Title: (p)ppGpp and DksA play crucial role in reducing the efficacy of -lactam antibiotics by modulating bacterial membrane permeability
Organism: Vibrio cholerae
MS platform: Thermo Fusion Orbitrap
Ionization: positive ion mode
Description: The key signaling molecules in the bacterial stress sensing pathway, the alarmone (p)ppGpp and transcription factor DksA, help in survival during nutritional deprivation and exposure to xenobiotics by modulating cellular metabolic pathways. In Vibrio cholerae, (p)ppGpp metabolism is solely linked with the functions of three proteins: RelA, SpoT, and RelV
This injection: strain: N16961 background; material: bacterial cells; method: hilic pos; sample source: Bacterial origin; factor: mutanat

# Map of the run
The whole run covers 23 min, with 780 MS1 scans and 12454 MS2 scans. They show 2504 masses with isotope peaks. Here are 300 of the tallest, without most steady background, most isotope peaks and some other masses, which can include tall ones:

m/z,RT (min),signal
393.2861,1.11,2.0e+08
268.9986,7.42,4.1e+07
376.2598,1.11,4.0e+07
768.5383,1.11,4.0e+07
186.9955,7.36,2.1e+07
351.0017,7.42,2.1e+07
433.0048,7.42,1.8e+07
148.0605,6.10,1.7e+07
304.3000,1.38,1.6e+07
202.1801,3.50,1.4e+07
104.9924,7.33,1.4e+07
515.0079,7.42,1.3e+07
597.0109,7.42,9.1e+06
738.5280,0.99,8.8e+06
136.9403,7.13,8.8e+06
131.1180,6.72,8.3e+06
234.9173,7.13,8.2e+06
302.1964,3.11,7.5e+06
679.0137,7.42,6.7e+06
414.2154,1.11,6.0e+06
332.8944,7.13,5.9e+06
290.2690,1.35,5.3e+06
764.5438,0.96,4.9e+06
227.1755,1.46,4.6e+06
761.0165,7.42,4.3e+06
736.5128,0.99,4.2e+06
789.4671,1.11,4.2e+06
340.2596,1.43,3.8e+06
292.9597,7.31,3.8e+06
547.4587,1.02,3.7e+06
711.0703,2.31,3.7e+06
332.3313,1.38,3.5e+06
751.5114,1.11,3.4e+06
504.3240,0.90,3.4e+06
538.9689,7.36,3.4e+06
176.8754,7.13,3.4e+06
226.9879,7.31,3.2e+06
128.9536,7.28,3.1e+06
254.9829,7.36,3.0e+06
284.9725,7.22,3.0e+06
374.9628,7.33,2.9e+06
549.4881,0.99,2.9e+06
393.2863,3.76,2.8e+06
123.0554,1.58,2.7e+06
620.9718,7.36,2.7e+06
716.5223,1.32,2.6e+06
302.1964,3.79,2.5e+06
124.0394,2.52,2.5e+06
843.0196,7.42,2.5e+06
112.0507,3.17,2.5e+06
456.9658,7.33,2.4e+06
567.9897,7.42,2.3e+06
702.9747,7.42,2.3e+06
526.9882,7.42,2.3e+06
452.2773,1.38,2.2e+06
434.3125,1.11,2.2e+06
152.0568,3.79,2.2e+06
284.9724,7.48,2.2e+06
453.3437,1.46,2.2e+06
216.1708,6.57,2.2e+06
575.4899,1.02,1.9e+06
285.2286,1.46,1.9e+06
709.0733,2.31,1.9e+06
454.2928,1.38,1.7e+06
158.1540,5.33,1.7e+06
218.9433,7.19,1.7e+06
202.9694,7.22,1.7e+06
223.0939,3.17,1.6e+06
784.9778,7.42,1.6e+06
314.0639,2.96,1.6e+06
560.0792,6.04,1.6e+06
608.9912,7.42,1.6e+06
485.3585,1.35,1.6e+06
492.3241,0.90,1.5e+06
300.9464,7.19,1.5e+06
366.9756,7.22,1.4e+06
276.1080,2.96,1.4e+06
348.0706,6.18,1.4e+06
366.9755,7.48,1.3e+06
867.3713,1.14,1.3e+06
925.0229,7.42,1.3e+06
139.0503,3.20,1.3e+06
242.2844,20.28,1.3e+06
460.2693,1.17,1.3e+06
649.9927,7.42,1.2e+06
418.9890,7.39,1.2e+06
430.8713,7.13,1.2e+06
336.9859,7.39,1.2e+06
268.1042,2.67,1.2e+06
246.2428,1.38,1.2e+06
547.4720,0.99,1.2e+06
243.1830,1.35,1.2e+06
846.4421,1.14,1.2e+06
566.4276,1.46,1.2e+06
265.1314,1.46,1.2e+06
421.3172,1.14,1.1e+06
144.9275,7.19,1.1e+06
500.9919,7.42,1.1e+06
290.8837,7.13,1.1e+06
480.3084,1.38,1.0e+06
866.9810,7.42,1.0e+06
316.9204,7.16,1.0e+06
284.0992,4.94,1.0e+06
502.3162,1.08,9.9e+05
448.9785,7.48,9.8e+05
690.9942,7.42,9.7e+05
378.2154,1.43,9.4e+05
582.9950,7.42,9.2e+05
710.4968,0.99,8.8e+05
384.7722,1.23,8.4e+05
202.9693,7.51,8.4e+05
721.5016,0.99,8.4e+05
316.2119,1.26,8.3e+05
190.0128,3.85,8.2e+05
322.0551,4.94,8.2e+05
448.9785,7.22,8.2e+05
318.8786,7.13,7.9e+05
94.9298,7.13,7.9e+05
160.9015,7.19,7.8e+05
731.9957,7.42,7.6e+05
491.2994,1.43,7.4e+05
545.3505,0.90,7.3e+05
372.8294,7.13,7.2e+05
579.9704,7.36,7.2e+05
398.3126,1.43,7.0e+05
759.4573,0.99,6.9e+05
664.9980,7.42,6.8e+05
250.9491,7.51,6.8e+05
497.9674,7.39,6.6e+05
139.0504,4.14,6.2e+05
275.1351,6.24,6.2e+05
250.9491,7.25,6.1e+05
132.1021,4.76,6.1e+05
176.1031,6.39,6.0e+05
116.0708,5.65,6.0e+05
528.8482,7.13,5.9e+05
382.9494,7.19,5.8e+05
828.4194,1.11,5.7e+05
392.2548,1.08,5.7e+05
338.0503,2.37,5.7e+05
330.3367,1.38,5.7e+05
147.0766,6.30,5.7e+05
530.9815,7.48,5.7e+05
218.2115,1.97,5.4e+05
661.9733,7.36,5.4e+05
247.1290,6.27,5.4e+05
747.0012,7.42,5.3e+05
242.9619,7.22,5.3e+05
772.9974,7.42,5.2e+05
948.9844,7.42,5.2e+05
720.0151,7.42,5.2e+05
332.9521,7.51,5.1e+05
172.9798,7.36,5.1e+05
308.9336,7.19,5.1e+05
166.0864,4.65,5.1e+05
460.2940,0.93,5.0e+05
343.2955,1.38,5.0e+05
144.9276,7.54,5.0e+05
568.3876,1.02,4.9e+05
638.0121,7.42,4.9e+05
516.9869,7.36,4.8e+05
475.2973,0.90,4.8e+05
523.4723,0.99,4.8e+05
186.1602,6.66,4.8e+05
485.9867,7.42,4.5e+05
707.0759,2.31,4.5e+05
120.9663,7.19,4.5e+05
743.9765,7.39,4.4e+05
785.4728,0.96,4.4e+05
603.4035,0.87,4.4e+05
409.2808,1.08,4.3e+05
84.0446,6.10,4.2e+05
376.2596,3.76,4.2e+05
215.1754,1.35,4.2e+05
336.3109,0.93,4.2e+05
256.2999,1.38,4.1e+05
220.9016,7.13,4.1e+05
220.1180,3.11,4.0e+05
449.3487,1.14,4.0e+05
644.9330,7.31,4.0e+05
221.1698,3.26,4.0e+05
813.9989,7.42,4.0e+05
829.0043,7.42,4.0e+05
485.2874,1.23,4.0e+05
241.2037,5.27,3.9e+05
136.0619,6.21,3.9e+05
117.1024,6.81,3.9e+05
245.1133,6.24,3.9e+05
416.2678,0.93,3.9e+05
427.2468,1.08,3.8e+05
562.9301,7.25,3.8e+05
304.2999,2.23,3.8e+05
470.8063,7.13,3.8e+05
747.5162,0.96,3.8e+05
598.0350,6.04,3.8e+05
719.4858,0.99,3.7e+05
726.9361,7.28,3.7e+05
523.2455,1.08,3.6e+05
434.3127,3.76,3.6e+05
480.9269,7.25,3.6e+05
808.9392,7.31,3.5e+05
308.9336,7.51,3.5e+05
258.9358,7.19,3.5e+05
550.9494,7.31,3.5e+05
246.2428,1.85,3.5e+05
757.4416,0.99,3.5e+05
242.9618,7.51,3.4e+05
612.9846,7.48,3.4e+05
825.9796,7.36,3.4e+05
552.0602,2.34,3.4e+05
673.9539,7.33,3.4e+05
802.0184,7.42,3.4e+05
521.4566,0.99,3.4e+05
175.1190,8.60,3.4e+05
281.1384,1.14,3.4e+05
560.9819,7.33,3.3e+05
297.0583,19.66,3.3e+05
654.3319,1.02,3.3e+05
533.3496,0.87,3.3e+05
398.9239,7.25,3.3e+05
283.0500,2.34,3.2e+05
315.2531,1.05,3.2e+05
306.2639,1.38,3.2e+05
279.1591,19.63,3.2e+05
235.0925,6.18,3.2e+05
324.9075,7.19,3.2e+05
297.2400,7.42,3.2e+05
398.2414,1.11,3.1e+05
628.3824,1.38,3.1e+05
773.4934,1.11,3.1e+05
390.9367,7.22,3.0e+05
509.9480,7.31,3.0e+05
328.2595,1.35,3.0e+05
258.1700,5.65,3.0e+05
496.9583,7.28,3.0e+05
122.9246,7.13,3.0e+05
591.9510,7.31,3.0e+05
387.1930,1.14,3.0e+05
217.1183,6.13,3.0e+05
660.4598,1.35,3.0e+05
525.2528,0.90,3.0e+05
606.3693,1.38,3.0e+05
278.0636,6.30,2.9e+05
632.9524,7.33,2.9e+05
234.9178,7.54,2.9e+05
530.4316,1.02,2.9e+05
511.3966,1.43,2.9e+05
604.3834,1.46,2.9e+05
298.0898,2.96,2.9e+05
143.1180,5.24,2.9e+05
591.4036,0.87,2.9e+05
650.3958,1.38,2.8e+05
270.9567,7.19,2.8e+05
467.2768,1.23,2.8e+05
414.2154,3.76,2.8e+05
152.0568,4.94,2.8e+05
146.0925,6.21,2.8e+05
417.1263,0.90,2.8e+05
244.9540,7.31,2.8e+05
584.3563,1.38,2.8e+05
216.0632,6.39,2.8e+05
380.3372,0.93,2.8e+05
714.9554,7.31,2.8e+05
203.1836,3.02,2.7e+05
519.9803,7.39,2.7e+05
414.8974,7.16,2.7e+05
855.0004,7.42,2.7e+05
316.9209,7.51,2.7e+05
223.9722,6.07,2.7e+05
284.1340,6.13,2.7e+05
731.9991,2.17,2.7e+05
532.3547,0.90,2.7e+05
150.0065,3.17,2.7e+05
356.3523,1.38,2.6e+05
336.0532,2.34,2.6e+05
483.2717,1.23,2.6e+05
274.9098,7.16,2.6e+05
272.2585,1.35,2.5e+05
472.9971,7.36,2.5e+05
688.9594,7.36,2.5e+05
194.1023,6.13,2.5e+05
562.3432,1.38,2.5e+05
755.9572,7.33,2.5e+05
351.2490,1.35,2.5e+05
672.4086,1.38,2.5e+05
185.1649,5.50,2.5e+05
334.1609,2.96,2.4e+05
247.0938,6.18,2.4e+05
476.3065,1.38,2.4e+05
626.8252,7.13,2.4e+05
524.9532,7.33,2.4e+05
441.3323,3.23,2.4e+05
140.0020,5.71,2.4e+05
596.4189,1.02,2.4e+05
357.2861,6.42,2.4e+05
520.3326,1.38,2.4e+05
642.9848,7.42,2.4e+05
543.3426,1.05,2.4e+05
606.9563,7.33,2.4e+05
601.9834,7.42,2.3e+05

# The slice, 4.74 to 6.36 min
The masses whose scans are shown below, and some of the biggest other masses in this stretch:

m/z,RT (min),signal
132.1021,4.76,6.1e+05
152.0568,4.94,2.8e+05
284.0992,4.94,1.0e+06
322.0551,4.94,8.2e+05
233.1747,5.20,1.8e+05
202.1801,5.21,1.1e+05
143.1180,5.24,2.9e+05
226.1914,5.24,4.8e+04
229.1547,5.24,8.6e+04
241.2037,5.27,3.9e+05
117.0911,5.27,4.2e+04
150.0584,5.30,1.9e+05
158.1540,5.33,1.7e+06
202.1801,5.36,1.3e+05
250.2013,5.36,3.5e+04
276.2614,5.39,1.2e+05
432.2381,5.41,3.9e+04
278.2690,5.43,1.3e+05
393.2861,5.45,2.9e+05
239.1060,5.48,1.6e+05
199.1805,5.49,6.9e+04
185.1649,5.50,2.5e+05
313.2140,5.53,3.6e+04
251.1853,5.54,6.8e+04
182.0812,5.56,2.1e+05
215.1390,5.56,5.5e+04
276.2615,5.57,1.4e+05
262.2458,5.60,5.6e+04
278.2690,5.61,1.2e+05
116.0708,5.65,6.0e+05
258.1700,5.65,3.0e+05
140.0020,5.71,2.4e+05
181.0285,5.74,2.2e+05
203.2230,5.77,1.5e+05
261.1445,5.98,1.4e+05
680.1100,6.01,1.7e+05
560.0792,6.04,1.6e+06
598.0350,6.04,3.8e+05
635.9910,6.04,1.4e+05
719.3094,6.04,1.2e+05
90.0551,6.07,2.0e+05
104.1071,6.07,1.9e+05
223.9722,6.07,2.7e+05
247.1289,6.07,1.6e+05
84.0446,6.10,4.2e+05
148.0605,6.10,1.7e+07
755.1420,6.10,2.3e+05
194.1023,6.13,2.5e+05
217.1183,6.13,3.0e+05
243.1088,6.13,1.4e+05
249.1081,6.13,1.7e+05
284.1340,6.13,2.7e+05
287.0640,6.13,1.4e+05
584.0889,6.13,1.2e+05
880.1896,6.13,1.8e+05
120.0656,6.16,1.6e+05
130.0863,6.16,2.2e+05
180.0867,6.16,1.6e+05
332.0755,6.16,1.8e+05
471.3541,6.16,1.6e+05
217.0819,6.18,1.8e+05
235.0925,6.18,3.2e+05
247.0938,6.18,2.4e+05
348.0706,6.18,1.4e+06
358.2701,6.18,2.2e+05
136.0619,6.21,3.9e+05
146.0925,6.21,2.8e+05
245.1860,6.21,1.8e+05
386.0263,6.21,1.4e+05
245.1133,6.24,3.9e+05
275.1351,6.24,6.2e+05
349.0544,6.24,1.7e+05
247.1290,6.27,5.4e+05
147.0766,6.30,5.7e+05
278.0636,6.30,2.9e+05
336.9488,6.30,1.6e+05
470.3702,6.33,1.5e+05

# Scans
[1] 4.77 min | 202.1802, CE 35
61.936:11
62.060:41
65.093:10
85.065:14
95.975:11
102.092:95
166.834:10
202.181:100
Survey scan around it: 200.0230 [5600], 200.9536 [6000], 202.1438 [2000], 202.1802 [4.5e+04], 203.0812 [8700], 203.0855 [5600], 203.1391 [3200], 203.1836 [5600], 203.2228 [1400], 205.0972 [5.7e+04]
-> Likely 4-Hydroxy-1-(2-hydroxyethyl)-2,2,6,6-tetramethylpiperidine, CC1(C)CC(O)CC(C)(C)N1CCO (C11H23NO2, [M+H]+). Likely class: Piperidines.
Peaks:
  202.181 C11H24NO2+ precursor
  102.092 C5H12NO+
  85.065 C5H9O+
  62.060 C2H8NO+
Candidates for C11H23NO2 [M+H]+, with the chance of each:
  4-Hydroxy-1-(2-hydroxyethyl)-2,2,6,6-tetramethylpiperidine, CC1(C)CC(O)CC(C)(C)N1CCO (0.76)
  1-(2-hydroxyethyl)-2,2,5,6-tetramethylpiperidin-4-ol, CC1C(O)CC(C)(C)N(CCO)C1C (0.04)
  1-(2-hydroxyethyl)-2,2,5,5-tetramethylpiperidin-4-ol, CC1(C)CN(CCO)C(C)(C)CC1O (0.04)
  something else (0.16)

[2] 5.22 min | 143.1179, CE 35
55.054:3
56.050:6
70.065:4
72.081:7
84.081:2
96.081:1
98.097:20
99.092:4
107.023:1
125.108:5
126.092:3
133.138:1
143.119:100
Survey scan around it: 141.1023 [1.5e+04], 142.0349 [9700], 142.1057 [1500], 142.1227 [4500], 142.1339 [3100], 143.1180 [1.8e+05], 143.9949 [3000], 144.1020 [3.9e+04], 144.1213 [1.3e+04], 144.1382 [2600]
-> Likely formula C7H14N2O ([M+H]+, ion C7H15N2O+).
Peaks:
  143.119 C7H15N2O+ precursor
  126.092 C7H12NO+ loss of NH3
  125.108 C7H13N2+ loss of H2O
  99.092 C5H11N2+ loss of C2H4O
  98.097 C6H12N+ loss of CH3NO
  96.081 C6H10N+ loss of CH5NO
  84.081 C5H10N+ loss of C2H5NO
  72.081 C4H10N+ loss of C3H5NO
  70.065 C4H8N+ loss of C3H7NO
  56.050 C3H6N+ loss of C4H9NO
  55.054 C4H7+ loss of C3H8N2O

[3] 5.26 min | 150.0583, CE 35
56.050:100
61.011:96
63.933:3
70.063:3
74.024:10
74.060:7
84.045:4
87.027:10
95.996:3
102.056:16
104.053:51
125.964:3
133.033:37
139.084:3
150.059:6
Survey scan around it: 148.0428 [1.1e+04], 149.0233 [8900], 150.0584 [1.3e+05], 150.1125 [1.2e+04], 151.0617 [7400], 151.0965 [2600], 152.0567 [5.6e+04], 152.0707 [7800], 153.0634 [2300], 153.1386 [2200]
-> Putatively Methionine (C5H11NO2S, [M+H]+): C(N)(CCSC)C(=O)O. Class: Carboxylic acids and derivatives.
Peaks:
  150.059 C5H12NO2S+ precursor
  133.033 C5H9O2S+ loss of NH3
  104.053 C4H10NS+ loss of CH2O2
  102.056 C4H8NO2+ loss of CH4S
  87.027 C4H7S+ loss of CH5NO2
  84.045 C4H6NO+
  74.060 C3H8NO+ loss of C2H4OS
  74.024 C2H4NO2+ loss of C3H8S
  61.011 C2H5S+ loss of C3H7NO2
  56.050 C3H6N+ loss of C2H6O2S

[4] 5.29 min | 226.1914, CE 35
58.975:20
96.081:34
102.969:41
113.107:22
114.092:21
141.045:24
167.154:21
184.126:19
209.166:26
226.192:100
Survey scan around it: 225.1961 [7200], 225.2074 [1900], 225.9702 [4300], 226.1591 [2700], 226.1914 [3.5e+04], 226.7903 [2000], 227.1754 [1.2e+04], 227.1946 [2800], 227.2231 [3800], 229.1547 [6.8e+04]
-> Likely formula C12H23N3O ([M+H]+, ion C12H24N3O+). A better scan would help confirm this.
Peaks:
  226.192 C12H24N3O+ precursor
  209.166 C12H21N2O+ loss of NH3
  167.154 C10H19N2+ loss of C2H5NO
  114.092 C6H12NO+
  113.107 C6H13N2+
  96.081 C6H10N+

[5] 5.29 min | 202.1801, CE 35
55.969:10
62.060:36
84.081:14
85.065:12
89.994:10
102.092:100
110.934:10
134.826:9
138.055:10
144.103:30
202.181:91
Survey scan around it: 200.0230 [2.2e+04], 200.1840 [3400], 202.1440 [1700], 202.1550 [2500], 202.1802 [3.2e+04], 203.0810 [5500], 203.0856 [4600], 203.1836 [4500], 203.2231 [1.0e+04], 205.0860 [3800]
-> [M+H]+ of C11H23NO2; best candidate, uncertain: 4-Hydroxy-1-(2-hydroxyethyl)-2,2,6,6-tetramethylpiperidine, CC1(C)CC(O)CC(C)(C)N1CCO.
Peaks:
  202.181 C11H24NO2+ precursor
  144.103 C7H14NO2+ loss of C4H10
  102.092 C5H12NO+
  85.065 C5H9O+
  84.081 C5H10N+
  62.060 C2H8NO+
Candidates for C11H23NO2 [M+H]+, with the chance of each:
  4-Hydroxy-1-(2-hydroxyethyl)-2,2,6,6-tetramethylpiperidine, CC1(C)CC(O)CC(C)(C)N1CCO (0.65)
  1-(2-hydroxyethyl)-2,2,5,6-tetramethylpiperidin-4-ol, CC1C(O)CC(C)(C)N(CCO)C1C (0.04)
  something else (0.31)

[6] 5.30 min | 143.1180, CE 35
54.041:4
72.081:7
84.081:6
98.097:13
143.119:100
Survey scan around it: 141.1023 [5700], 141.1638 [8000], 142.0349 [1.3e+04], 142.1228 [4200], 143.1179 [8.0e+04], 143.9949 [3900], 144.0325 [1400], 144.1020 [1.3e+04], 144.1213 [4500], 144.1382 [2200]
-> Ion formula C7H15N2O+; adduct and structure open.
Peaks:
  143.119 C7H15N2O+ precursor
  98.097 C6H12N+ loss of CH3NO
  84.081 C5H10N+ loss of C2H5NO
  72.081 C4H10N+ loss of C3H5NO

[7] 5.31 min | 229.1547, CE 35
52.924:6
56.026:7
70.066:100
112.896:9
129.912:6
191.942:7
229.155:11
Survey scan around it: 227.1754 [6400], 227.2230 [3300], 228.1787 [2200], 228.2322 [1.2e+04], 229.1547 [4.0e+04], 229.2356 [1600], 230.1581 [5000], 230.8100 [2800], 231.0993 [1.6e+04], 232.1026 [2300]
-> Ion formula C11H21N2O3+; adduct and structure open. A better scan would help confirm this.
Peaks:
  229.155 C11H21N2O3+ precursor
  70.066 C4H8N+
Candidates for C11H20N2O3 [M+H]+, with the chance of each:
  Pro-ile, CCC(C)C(NC(=O)C1CCCN1)C(=O)O (0.20)
  something else (0.80)

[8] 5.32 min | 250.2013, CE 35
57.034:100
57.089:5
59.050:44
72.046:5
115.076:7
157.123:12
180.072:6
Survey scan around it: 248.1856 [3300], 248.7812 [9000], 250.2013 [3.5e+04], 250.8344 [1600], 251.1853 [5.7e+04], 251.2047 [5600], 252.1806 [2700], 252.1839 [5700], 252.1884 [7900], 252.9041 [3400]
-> Ion formula probably C12H28NO4+.
Peaks:
  157.123 C9H17O2+
  115.076 C6H11O2+
  59.050 C3H7O+
  57.034 C3H5O+
Candidates for C12H24O4 [M+NH4]+, with the chance of each:
  C=CCOCC(C)OCC(C)OCC(C)O (0.31)
  2-[2-(2-prop-2-enoxypropoxy)propoxy]propan-1-ol, C=CCOC(C)COC(C)COC(C)CO (0.05)
  something else (0.64)

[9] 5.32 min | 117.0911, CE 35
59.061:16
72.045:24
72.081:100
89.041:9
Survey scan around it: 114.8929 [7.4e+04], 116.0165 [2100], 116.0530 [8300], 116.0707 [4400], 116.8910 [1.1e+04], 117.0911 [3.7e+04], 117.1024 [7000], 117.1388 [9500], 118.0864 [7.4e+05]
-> Ion formula probably C6H13O2+. Much of the strong signal is not assigned to this ion.

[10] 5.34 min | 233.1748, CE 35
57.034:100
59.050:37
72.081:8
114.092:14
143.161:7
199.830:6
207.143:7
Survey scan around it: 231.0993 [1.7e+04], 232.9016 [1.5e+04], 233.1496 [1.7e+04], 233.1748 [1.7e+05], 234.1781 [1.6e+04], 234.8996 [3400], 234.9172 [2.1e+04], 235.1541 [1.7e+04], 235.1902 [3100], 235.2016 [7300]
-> Ion formula probably C12H25O4+.
Peaks:
  59.050 C3H7O+
  57.034 C3H5O+

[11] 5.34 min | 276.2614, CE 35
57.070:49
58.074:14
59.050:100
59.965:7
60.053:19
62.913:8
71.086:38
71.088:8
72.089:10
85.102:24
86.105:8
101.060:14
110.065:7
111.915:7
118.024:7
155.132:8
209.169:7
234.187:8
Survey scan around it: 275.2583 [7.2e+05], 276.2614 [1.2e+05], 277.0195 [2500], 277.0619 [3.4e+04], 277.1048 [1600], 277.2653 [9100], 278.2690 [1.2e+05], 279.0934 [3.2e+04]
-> Likely formula C16H34O3 ([M+H]+, ion C16H35O3+). The selected precursor is its M+1 isotope peak.

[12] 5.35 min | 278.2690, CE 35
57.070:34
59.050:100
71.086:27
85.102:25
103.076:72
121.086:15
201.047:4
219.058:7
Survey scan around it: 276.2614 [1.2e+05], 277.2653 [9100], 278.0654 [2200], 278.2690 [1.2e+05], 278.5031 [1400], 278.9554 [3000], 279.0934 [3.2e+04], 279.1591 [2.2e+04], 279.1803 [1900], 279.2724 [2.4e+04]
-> Tentatively 1-[2-(2-methoxyethoxy)ethoxy]decane, CCCCCCCCCCOCCOCCOC or a related isomer (C15H32O3, [M+NH4]+). Likely class: Organooxygen compounds.
Peaks:
  121.086 C5H13O3+
  103.076 C5H11O2+
  85.102 C6H13+
  71.086 C5H11+
  59.050 C3H7O+
  57.070 C4H9+

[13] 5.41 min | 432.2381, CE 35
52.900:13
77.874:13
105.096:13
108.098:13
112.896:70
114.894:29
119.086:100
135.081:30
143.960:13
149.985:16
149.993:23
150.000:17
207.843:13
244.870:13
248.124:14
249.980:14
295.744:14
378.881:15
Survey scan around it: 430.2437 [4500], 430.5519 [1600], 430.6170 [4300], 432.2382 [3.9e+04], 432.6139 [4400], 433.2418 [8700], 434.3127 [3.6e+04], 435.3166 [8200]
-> Ion formula probably C24H34NO6+. This ion alone may not settle the call. Much of the strong signal is not assigned to this ion.

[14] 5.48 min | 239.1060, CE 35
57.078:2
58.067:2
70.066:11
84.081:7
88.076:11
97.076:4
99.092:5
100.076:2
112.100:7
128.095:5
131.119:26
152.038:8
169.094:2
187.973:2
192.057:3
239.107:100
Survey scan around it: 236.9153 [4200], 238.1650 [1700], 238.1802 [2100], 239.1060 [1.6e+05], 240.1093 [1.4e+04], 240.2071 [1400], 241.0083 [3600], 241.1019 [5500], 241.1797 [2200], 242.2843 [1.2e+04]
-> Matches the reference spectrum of 4-(2-Hydroxyethyl)-1-piperazineethanesulfonic acid. Formula C8H18N2O4S, ion [M+H]+, structure N1(CCO)CCN(CCS(=O)(=O)O)CC1. Compound class: Diazinanes.
Peaks:
  239.107 C8H19N2O4S+ precursor
  152.038 C4H10NO3S+ loss of C4H9NO
  131.119 C6H15N2O+ (piece *N1CCN(CCO)CC1)
  100.076 C5H10NO+
  99.092 C5H11N2+
  97.076 C5H9N2+
  88.076 C4H10NO+
  84.081 C5H10N+
  70.066 C4H8N+

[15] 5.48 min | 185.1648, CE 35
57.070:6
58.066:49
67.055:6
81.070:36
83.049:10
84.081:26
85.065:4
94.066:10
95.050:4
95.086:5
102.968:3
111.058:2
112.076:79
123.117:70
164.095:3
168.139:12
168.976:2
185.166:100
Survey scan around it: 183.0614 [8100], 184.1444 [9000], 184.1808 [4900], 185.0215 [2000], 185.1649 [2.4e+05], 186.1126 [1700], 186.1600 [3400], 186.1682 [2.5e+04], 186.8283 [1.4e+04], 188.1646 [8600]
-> Ion formula C10H21N2O+; adduct and structure open.
Peaks:
  185.166 C10H21N2O+ precursor
  168.139 C10H18NO+ loss of NH3
  123.117 C9H15+ loss of CH6N2O
  112.076 C6H10NO+ loss of C4H11N
  95.086 C7H11+ loss of C3H10N2O
  95.050 C6H7O+
  94.066 C6H8N+
  85.065 C5H9O+
  84.081 C5H10N+
  83.049 C5H7O+
  81.070 C6H9+
  67.055 C5H7+
  58.066 C3H8N+
  57.070 C4H9+

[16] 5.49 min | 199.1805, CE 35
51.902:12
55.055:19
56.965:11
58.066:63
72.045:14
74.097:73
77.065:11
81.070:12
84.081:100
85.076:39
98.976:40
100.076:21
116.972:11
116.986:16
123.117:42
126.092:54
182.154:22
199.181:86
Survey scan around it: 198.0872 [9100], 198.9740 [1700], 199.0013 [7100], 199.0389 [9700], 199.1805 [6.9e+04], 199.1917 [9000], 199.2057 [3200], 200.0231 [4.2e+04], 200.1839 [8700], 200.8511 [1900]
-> Likely formula C11H22N2O ([M+H]+, ion C11H23N2O+).
Peaks:
  199.181 C11H23N2O+ precursor
  182.154 C11H20NO+ loss of NH3
  126.092 C7H12NO+ loss of C4H11N
  123.117 C9H15+ loss of C2H8N2O
  100.076 C5H10NO+ loss of C6H13N
  85.076 C4H9N2+
  84.081 C5H10N+
  81.070 C6H9+
  74.097 C4H12N+
  72.045 C3H6NO+
  58.066 C3H8N+
  55.055 C4H7+
Candidates for C11H22N2O [M+H]+, with the chance of each:
  N-(2,2,6,6-tetramethylpiperidin-4-yl)acetamide, CC(=O)NC1CC(C)(C)NC(C)(C)C1 (0.51)
  something else (0.49)

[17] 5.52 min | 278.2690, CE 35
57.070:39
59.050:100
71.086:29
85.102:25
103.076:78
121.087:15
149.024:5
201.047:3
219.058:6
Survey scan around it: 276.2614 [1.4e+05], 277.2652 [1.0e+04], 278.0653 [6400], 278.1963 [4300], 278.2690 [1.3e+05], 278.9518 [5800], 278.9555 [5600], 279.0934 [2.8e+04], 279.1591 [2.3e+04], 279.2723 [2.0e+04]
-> Tentatively 1-[2-(2-methoxyethoxy)ethoxy]decane, CCCCCCCCCCOCCOCCOC or a related isomer (C15H32O3, [M+NH4]+). Likely class: Organooxygen compounds.
Peaks:
  121.087 C5H13O3+
  103.076 C5H11O2+
  85.102 C6H13+
  71.086 C5H11+
  59.050 C3H7O+
  57.070 C4H9+

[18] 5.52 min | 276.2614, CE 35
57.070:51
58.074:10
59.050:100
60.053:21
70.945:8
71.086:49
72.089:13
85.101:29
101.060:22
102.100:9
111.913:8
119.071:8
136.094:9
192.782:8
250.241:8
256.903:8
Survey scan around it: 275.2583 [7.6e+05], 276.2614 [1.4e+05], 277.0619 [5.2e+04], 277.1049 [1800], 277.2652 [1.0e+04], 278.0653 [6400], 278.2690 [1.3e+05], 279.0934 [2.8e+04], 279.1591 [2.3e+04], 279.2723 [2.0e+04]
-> Likely formula C16H34O3 ([M+H]+, ion C16H35O3+). The selected precursor is its M+1 isotope peak.

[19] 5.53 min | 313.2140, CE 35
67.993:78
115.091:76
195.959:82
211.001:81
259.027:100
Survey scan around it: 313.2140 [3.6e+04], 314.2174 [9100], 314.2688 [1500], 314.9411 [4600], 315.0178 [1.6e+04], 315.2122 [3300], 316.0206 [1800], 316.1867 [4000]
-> Ion formula C16H34KO3+; adduct and structure open. This ion alone may not settle the call. Much of the strong signal is not assigned to this ion.

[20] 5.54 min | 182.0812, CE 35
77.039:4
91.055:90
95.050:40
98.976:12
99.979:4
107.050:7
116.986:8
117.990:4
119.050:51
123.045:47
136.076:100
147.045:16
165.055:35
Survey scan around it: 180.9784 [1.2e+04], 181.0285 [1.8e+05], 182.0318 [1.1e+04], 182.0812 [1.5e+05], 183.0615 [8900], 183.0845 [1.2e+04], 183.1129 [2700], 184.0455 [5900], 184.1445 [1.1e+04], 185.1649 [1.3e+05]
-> Level 2: Tyrosine | C9H11NO3 | [M+H]+ | NC(Cc1ccc(O)cc1)C(=O)O. Compound class: Organic acids and derivatives / Carboxylic acids and derivatives.
Peaks:
  165.055 C9H9O3+ loss of NH3
  147.045 C9H7O2+ loss of H2O + NH3
  136.076 C8H10NO+ loss of CH2O2
  123.045 C7H7O2+ loss of C2H5NO
  119.050 C8H7O+ loss of CH5NO2
  107.050 C7H7O+ loss of C2H5NO2
  95.050 C6H7O+ loss of C3H5NO2
  91.055 C7H7+ loss of C2H5NO3

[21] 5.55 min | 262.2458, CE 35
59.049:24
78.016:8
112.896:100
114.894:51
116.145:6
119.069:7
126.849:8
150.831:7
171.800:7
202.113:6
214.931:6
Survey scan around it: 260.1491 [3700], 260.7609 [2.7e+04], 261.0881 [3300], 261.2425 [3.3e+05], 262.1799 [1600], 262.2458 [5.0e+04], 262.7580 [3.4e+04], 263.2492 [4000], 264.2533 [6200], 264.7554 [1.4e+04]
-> Ion formula C15H33O3+; adduct and structure open. The selected precursor is its M+1 isotope peak.

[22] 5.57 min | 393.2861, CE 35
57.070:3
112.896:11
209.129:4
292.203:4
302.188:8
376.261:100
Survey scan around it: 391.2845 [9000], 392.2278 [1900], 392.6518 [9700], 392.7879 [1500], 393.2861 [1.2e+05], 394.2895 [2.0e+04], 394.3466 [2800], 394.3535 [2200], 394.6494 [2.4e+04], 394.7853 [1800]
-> Tentatively CC(C)(C)C(=O)Nc1cc(NC(=O)C(C)(C)C)cc(NC(=O)C(C)(C)C)c1 or a related isomer (C21H33N3O3, [M+NH4]+). Likely class: Benzene and substituted derivatives.
Peaks:
  376.261 C21H34N3O3+ loss of NH3
  292.203 C16H26N3O2+
Candidates for C21H33N3O3 [M+NH4]+, with the chance of each:
  CC(C)(C)C(=O)Nc1cc(NC(=O)C(C)(C)C)cc(NC(=O)C(C)(C)C)c1 (0.36)
  something else (0.64)

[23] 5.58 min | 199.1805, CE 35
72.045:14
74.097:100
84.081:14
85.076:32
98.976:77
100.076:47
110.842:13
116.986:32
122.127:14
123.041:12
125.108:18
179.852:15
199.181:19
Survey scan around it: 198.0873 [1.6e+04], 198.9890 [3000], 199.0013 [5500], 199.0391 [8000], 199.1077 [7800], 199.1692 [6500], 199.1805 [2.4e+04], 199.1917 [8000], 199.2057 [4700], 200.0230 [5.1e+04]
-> Ion formula probably C11H23N2O+. Likely class: Organic carbonic acids and derivatives. The spectrum may be mixed.
Peaks:
  199.181 C11H23N2O+ precursor
  125.108 C7H13N2+ loss of C4H10O
  100.076 C5H10NO+ loss of C6H13N
  85.076 C4H9N2+
  84.081 C5H10N+
  74.097 C4H12N+
  72.045 C3H6NO+
Candidates for C11H22N2O [M+H]+, with the chance of each:
  3-cyclohexyl-1,1-diethylurea, CCN(CC)C(=O)NC1CCCCC1 (0.14)
  Cycluron, CN(C)C(=O)NC1CCCCCCC1 (0.05)
  CCCN1CN2CCOC2C(C)(C)C1 (0.04)
  something else (0.77)

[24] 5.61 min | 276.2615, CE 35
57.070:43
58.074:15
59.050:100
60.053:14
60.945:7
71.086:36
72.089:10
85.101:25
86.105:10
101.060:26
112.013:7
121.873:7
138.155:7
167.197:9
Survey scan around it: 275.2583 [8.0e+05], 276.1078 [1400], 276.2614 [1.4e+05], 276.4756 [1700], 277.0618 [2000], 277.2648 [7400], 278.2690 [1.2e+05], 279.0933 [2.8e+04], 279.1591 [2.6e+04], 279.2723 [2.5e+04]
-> Likely formula C16H34O3 ([M+H]+, ion C16H35O3+). The selected precursor is its M+1 isotope peak.

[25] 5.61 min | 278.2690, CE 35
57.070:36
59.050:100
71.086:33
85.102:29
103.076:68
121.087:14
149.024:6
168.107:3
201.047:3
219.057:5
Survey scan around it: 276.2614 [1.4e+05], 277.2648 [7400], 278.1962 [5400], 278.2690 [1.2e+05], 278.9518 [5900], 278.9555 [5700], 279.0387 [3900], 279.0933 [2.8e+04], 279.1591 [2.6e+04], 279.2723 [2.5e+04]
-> Tentatively 1-[2-(2-methoxyethoxy)ethoxy]decane, CCCCCCCCCCOCCOCCOC or a related isomer (C15H32O3, [M+NH4]+). Likely class: Organooxygen compounds.
Peaks:
  121.087 C5H13O3+
  103.076 C5H11O2+
  85.102 C6H13+
  71.086 C5H11+
  59.050 C3H7O+
  57.070 C4H9+

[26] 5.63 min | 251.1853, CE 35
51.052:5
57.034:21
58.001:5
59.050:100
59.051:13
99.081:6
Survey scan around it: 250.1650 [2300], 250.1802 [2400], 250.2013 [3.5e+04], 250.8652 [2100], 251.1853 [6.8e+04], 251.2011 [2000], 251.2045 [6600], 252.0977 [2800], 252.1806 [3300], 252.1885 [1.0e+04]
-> Tentatively Tetrapropylene glycol, CC(O)COC(C)COC(C)COC(C)CO or a related isomer (C12H26O5, [M+H]+). Likely class: Organooxygen compounds.
Peaks:
  99.081 C6H11O+
  59.050 C3H7O+
  57.034 C3H5O+
Candidates for C12H26O5 [M+H]+, with the chance of each:
  Tetrapropylene glycol, CC(O)COC(C)COC(C)COC(C)CO (0.28)
  CC(O)COCC(C)OC(C)COCC(C)O (0.05)
  1-[2-[2-(2-hydroxypropoxy)propoxy]propoxy]propan-2-ol, CC(O)COCC(C)OCC(C)OCC(C)O (0.04)
  CC(O)COC(C)COCC(C)OCC(C)O (0.04)
  something else (0.59)

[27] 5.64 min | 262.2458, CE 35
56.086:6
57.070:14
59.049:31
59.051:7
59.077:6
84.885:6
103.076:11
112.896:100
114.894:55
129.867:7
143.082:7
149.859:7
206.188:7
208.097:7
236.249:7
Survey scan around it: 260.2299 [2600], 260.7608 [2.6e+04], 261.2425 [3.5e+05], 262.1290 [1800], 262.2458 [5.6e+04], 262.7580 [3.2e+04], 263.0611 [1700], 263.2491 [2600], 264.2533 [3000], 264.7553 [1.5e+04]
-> Ion formula C15H33O3+; adduct and structure open. The selected precursor is its M+1 isotope peak.

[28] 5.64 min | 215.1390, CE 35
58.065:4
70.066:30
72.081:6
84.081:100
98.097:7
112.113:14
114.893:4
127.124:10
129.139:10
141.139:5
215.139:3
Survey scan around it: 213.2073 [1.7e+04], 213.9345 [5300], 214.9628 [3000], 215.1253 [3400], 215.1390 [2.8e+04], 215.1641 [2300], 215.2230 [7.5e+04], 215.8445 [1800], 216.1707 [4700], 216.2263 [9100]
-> Likely formula C10H18N2O3 ([M+H]+, ion C10H19N2O3+).
Peaks:
  215.139 C10H19N2O3+ precursor
  141.139 C8H17N2+ loss of C2H2O3
  129.139 C7H17N2+ loss of C3H2O3
  127.124 C7H15N2+ loss of C3H4O3
  112.113 C7H14N+
  98.097 C6H12N+
  84.081 C5H10N+
  72.081 C4H10N+
  70.066 C4H8N+

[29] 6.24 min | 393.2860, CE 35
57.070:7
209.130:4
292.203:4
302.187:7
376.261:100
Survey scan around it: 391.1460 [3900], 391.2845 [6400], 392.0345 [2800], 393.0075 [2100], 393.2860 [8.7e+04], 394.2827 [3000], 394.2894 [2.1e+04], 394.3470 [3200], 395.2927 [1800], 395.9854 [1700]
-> Tentatively CC(C)(C)C(=O)Nc1cc(NC(=O)C(C)(C)C)cc(NC(=O)C(C)(C)C)c1 or a related isomer (C21H33N3O3, [M+NH4]+). Likely class: Benzene and substituted derivatives.
Peaks:
  376.261 C21H34N3O3+ loss of NH3
  209.130 C11H17N2O2+
  57.070 C4H9+
Candidates for C21H33N3O3 [M+NH4]+, with the chance of each:
  CC(C)(C)C(=O)Nc1cc(NC(=O)C(C)(C)C)cc(NC(=O)C(C)(C)C)c1 (0.36)
  something else (0.64)

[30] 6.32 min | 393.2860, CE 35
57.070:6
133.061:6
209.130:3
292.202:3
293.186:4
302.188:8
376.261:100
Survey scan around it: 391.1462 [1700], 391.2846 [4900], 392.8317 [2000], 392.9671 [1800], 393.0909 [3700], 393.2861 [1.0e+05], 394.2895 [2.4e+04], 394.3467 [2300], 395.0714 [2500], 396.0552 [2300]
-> Tentatively CC(C)(C)C(=O)Nc1cc(NC(=O)C(C)(C)C)cc(NC(=O)C(C)(C)C)c1 or a related isomer (C21H33N3O3, [M+NH4]+). Likely class: Benzene and substituted derivatives.
Peaks:
  376.261 C21H34N3O3+ loss of NH3
  133.061 C4H9N2O3+
  57.070 C4H9+
Candidates for C21H33N3O3 [M+NH4]+, with the chance of each:
  CC(C)(C)C(=O)Nc1cc(NC(=O)C(C)(C)C)cc(NC(=O)C(C)(C)C)c1 (0.36)
  something else (0.64)

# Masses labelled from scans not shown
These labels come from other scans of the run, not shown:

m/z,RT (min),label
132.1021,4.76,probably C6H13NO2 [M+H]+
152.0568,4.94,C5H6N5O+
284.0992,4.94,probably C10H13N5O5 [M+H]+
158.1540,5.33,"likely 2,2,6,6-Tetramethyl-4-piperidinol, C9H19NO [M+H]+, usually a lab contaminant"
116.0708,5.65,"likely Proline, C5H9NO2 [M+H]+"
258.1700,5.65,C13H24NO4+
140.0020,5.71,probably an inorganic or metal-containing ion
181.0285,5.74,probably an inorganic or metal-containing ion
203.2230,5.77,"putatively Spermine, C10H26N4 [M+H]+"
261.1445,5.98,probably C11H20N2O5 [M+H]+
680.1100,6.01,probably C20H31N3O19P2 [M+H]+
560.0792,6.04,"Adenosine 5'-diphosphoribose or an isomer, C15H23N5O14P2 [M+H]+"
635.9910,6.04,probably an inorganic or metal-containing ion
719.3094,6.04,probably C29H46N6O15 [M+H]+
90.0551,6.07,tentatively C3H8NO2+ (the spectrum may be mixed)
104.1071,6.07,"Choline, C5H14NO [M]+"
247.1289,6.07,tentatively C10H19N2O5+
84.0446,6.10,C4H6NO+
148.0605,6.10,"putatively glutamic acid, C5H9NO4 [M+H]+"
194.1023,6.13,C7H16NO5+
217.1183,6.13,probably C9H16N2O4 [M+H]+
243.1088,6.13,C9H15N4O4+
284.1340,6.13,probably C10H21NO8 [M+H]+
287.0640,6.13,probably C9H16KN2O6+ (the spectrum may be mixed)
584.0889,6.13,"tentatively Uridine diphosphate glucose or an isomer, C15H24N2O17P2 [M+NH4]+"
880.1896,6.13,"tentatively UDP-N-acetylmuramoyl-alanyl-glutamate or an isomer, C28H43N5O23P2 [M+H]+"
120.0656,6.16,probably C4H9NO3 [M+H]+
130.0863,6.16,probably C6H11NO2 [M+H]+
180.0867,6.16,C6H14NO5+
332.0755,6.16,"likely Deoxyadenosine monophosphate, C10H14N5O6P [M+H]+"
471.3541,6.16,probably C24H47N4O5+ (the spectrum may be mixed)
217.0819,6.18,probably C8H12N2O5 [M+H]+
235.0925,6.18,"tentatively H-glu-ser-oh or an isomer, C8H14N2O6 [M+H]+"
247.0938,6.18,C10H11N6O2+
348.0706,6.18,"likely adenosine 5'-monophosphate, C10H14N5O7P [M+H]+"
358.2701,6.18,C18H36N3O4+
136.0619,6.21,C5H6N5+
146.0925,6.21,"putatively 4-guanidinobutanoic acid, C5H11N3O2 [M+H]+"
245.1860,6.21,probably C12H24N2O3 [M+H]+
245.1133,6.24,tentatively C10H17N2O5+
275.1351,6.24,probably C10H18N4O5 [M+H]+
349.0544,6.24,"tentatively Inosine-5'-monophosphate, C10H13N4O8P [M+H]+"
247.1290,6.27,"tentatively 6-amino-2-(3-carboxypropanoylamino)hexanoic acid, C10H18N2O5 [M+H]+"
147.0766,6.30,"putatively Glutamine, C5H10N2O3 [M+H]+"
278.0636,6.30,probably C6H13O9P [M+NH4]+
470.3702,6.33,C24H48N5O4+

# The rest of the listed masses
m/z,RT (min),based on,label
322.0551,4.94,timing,probably [M+K]+ of the molecule that gives 284.0992 (C10H13N5O5)
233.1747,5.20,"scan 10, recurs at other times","tentatively C12H25O4+ (perhaps background, or a peak's tail)"
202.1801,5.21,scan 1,"likely 4-Hydroxy-1-(2-hydroxyethyl)-2,2,6,6-tetramethylpiperidine, C11H23NO2 [M+H]+, usually a lab contaminant"
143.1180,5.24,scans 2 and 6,probably C7H14N2O [M+H]+
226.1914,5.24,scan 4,probably C12H23N3O [M+H]+
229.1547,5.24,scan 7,probably C11H21N2O3+
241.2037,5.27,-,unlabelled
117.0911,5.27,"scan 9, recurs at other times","tentatively C6H13O2+ (the spectrum may be mixed) (perhaps background, or a peak's tail)"
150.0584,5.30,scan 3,"putatively Methionine, C5H11NO2S [M+H]+"
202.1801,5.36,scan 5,"tentatively 4-Hydroxy-1-(2-hydroxyethyl)-2,2,6,6-tetramethylpiperidine, C11H23NO2 [M+H]+, usually a lab contaminant"
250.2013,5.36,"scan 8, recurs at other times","tentatively C12H28NO4+ (perhaps background, or a peak's tail)"
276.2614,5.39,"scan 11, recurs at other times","perhaps an isotope peak of C16H35O3+ (perhaps background, or a peak's tail)"
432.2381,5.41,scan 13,tentatively C24H34NO6+ (the spectrum may be mixed)
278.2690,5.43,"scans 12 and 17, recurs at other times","tentatively 1-[2-(2-methoxyethoxy)ethoxy]decane or an isomer, C15H32O3 [M+NH4]+, usually a lab contaminant (perhaps background, or a peak's tail)"
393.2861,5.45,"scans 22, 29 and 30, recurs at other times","tentatively CC(C)(C)C(=O)Nc1cc(NC(=O)C(C)(C)C)cc(NC(=O)C(C)(C)C)c1 or an isomer, C21H33N3O3 [M+NH4]+, usually a lab contaminant (perhaps background, or a peak's tail)"
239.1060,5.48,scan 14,"putatively 4-(2-Hydroxyethyl)-1-piperazineethanesulfonic acid, C8H18N2O4S [M+H]+, usually a lab contaminant"
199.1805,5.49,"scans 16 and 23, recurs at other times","probably C11H22N2O [M+H]+ (perhaps background, or a peak's tail)"
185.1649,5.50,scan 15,C10H21N2O+
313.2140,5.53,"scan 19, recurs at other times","probably C16H34KO3+ (the spectrum may be mixed) (perhaps background, or a peak's tail)"
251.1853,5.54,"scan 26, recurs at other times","tentatively Tetrapropylene glycol or an isomer, C12H26O5 [M+H]+, usually a lab contaminant (perhaps background, or a peak's tail)"
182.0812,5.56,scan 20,"putatively Tyrosine, C9H11NO3 [M+H]+"
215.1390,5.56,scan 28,probably C10H18N2O3 [M+H]+
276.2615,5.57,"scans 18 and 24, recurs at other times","perhaps an isotope peak of C16H35O3+ (perhaps background, or a peak's tail)"
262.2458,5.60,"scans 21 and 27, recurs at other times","perhaps an isotope peak of C15H33O3+ (perhaps background, or a peak's tail)"
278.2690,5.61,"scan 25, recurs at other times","tentatively 1-[2-(2-methoxyethoxy)ethoxy]decane or an isomer, C15H32O3 [M+NH4]+, usually a lab contaminant (perhaps background, or a peak's tail)"
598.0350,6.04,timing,probably [M+K]+ of the molecule that gives 560.0792 (Adenosine 5'-diphosphoribose or an isomer)
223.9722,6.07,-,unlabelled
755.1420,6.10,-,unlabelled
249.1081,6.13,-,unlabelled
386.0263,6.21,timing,probably [M+K]+ of the molecule that gives 348.0706 (likely adenosine 5'-monophosphate)
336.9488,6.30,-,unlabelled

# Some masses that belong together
- At 4.94 min, 2 masses probably come from one molecule, C10H13N5O5: 284.0992 [M+H]+ and 322.0551 [M+K]+.
- At 6.04 min, 2 masses probably come from one molecule, Adenosine 5'-diphosphoribose or an isomer (C15H23N5O14P2): 560.0792 [M+H]+ and 598.0350 [M+K]+.
- At 6.18 min, 2 masses probably come from one molecule, likely adenosine 5'-monophosphate (C10H14N5O7P): 348.0706 [M+H]+ and 386.0263 [M+K]+.